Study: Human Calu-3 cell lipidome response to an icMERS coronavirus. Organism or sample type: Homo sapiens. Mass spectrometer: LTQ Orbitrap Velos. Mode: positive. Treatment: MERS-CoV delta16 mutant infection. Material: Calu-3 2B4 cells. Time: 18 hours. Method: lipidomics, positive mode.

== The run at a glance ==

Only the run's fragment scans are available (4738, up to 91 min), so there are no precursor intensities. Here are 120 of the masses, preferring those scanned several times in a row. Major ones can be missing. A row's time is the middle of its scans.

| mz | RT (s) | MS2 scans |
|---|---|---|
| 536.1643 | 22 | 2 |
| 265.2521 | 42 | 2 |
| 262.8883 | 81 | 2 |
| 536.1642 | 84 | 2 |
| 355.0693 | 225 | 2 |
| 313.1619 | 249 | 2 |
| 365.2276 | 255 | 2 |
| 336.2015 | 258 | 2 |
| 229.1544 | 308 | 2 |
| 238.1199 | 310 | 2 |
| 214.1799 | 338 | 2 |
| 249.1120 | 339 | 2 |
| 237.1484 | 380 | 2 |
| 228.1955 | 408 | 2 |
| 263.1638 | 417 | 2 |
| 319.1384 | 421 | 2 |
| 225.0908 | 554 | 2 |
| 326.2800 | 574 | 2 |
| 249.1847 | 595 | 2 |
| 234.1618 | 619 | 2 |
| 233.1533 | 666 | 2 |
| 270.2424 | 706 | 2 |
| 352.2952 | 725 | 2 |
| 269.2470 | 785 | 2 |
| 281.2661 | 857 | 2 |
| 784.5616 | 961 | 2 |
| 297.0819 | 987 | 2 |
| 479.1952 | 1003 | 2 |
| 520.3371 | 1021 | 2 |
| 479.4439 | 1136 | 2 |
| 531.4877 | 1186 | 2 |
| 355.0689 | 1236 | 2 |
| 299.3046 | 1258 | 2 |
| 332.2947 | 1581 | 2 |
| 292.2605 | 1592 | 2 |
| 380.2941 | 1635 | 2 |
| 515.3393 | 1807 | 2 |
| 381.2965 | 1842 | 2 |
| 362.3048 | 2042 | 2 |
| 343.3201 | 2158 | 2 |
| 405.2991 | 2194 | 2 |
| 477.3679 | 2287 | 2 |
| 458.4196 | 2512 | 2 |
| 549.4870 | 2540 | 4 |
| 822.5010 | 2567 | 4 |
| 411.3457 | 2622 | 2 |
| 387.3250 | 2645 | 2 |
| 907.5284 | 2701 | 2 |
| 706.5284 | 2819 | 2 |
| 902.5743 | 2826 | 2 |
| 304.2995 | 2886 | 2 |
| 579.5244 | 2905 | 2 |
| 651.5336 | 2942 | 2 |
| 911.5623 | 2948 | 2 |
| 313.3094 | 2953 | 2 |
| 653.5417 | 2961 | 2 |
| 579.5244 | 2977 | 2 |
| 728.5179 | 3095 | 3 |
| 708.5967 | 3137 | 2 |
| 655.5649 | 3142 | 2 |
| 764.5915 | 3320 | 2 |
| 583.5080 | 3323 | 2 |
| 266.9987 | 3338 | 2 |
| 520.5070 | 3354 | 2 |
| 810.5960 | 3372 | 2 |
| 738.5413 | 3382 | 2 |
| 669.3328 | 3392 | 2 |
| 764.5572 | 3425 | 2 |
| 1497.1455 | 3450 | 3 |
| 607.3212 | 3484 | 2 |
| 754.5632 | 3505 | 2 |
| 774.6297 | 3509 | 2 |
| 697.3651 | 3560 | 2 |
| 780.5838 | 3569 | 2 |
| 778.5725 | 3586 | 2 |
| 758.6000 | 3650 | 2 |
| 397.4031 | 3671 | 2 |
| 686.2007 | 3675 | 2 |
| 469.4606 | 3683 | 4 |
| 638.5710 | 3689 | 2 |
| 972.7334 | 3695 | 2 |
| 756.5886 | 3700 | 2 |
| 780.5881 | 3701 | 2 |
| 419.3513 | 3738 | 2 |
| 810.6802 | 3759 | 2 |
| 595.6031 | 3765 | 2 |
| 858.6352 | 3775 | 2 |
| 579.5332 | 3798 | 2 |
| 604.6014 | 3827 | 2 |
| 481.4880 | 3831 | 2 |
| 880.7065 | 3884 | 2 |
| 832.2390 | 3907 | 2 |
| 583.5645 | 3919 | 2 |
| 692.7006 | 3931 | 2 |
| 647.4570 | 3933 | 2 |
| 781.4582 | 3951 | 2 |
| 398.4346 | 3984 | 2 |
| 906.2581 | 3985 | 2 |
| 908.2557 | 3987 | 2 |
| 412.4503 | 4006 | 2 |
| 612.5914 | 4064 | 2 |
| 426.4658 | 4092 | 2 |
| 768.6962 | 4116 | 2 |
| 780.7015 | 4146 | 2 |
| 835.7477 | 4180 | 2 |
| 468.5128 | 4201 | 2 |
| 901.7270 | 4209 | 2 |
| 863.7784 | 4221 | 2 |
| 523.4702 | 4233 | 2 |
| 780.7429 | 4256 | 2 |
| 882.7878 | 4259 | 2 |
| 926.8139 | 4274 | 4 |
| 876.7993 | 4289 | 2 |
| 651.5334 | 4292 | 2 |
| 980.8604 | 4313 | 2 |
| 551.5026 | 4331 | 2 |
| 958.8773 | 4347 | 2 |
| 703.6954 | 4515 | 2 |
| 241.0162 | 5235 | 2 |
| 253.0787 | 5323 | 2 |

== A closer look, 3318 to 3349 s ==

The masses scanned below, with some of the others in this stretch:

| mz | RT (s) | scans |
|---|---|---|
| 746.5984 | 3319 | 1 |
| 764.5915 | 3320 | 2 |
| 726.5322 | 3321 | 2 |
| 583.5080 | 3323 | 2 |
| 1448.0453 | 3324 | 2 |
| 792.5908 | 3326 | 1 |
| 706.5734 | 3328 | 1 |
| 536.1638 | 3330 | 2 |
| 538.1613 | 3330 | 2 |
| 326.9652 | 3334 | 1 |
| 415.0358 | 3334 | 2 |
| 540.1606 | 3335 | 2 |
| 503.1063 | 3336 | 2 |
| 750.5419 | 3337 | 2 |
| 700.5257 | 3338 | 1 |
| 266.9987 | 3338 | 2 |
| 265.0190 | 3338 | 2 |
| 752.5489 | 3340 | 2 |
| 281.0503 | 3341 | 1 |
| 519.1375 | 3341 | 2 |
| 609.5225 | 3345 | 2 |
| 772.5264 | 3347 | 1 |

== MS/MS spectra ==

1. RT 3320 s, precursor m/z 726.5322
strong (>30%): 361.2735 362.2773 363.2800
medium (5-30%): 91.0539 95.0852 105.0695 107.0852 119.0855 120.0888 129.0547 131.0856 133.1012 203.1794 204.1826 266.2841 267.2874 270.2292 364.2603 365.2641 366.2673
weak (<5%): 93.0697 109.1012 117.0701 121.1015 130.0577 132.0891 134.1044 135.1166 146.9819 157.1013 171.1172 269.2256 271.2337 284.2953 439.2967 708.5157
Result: Best ion formula, uncertain: C41H75NO7P+. What was isolated is the M+2 isotope of that ion. Confidence 0.78.

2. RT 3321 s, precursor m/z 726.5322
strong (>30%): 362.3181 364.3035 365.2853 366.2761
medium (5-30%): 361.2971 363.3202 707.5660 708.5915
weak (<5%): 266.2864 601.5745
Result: Best ion formula, uncertain: C41H75NO7P+. What was isolated is the M+2 isotope of that ion. Confidence 0.58.

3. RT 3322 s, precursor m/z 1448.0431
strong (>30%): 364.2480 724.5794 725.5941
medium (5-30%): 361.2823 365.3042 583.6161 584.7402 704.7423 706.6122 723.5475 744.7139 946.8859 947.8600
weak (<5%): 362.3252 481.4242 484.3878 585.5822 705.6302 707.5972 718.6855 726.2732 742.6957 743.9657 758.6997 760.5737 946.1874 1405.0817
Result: The ion is C82H149N2O14P2+. This ion alone may not settle the call. Some main peaks are unassigned, so the spectrum may be mixed.

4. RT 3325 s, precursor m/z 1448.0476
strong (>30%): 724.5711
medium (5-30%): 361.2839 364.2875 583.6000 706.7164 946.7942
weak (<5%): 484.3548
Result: Best ion formula, uncertain: C82H149N2O14P2+. This ion alone may not settle the call. Some main peaks are unassigned, so the spectrum may be mixed.

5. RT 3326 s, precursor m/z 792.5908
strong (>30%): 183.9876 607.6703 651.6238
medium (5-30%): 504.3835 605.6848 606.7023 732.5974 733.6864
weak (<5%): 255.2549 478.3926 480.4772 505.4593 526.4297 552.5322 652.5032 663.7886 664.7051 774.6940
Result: Best ion formula, uncertain: C46H83NO7P+. This scan alone may not settle the call.

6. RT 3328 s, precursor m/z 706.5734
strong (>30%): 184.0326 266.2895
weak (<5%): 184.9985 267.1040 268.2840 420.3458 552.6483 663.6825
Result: Best ion formula, uncertain: C39H81NO7P+. This scan alone may not settle the call.

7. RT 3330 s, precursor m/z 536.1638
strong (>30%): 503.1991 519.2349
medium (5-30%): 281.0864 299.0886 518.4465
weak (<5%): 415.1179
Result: Likely siloxane background ion. This scan alone may not settle the call. Confidence 0.93.

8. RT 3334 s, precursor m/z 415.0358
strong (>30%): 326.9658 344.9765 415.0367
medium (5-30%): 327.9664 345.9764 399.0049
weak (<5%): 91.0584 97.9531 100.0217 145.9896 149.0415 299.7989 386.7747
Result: Likely inorganic or metal-containing ion. Confidence 0.80.

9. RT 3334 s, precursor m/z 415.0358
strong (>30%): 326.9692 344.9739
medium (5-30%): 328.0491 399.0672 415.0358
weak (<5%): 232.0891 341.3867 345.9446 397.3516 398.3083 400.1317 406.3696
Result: Likely inorganic or metal-containing ion. This scan alone may not settle the call. Confidence 0.78.

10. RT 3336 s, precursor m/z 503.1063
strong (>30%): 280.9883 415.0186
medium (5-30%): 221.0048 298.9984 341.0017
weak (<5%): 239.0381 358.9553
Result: Likely siloxane background ion. This scan alone may not settle the call. Confidence 0.93.

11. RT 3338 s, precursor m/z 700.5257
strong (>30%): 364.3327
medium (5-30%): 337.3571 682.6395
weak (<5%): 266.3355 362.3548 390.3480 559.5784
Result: Best ion formula, uncertain: C39H75NO7P+. Confidence 0.90. Likely class: Glycerophospholipids. This scan alone may not settle the call.

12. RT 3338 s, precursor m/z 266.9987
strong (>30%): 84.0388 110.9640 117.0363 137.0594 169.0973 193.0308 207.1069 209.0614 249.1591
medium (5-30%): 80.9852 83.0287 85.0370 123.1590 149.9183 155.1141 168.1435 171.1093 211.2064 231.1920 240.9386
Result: Likely inorganic or metal-containing ion. This scan alone may not settle the call. Confidence 0.76.

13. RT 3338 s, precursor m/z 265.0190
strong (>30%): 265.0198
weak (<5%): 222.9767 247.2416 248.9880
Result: Likely inorganic or metal-containing ion. This scan alone may not settle the call. Confidence 0.78.

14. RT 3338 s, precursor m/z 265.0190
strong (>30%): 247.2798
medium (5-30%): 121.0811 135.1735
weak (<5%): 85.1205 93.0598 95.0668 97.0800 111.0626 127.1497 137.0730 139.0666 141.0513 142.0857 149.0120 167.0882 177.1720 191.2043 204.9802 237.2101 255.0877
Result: Likely inorganic or metal-containing ion. This scan alone may not settle the call. Confidence 0.78.

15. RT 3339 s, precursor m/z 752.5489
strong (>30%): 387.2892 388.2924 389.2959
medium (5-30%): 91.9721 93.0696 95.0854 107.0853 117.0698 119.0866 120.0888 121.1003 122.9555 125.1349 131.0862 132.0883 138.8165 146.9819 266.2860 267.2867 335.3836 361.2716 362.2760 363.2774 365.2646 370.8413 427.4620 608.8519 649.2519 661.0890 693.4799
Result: Low-mass fragments fit 117.0698 C9H9+, 107.0853 C8H11+, 95.0854 C7H11+, 93.0696 C7H9+. No formula scored well. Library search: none.

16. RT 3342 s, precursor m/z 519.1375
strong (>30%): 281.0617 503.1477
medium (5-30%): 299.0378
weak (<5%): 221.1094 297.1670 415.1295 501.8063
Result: Likely siloxane background ion. This scan alone may not settle the call. Confidence 0.93.

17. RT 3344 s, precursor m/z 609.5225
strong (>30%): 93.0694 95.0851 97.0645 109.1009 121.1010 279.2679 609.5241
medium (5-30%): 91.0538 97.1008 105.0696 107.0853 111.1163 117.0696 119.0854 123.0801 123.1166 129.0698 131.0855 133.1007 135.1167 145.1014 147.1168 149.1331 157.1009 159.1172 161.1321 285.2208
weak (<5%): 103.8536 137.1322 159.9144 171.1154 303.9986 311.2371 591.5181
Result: Tentative formulas, best first: C41H69O3+, score 0.85. The first would be C41H68O3 as [M+H]+. If C41H69O3+: assigned ions: 311.2371 C22H31O+, 285.2208 C20H29O+, 279.2679 C19H35O+, 161.1321 C12H17+, 159.1172 C12H15+, 157.1009 C12H13+, 149.1331 C11H17+, 147.1168 C11H15+, 145.1014 C11H13+, 137.1322 C10H17+, 135.1167 C10H15+, 133.1007 C10H13+, 131.0855 C10H11+, 129.0698 C10H9+, 123.1166 C9H15+, 123.0801 C8H11O+, 121.1010 C9H13+, 119.0854 C9H11+, 117.0696 C9H9+, 111.1163 C8H15+, 109.1009 C8H13+, 107.0853 C8H11+, 105.0696 C8H9+, 97.1008 C7H13+, 97.0645 C6H9O+, 95.0851 C7H11+, 93.0694 C7H9+, 91.0538 C7H7+. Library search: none.

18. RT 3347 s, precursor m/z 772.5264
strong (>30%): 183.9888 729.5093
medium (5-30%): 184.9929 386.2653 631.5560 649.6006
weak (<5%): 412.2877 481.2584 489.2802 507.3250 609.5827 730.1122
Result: Best ion formula, uncertain: C43H76NNaO7P+. This scan alone may not settle the call.

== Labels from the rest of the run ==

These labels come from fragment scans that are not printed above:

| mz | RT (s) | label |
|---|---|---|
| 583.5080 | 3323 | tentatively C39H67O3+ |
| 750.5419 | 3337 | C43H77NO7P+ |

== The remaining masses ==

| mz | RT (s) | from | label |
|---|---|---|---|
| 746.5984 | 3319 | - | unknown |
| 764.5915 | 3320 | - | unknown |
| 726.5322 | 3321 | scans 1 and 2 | perhaps an isotope peak of C41H75NO7P+ |
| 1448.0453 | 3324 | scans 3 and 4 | probably C82H149N2O14P2+ (the spectrum may be mixed) |
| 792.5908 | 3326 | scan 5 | tentatively C46H83NO7P+ |
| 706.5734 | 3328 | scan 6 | tentatively C39H81NO7P+ |
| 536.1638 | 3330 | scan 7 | probably a siloxane background ion |
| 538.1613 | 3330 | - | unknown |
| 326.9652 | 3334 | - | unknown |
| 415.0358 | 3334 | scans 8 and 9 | probably an inorganic or metal-containing ion |
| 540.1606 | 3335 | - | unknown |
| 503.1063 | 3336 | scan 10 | probably a siloxane background ion |
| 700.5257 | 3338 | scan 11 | tentatively C39H75NO7P+ |
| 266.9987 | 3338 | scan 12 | probably an inorganic or metal-containing ion |
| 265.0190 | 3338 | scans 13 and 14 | probably an inorganic or metal-containing ion |
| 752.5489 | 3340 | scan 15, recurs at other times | unknown (perhaps background, or a peak's tail) |
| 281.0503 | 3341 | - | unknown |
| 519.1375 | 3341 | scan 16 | probably a siloxane background ion |
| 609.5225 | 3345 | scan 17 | unknown |
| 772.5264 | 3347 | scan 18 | tentatively C43H76NNaO7P+ |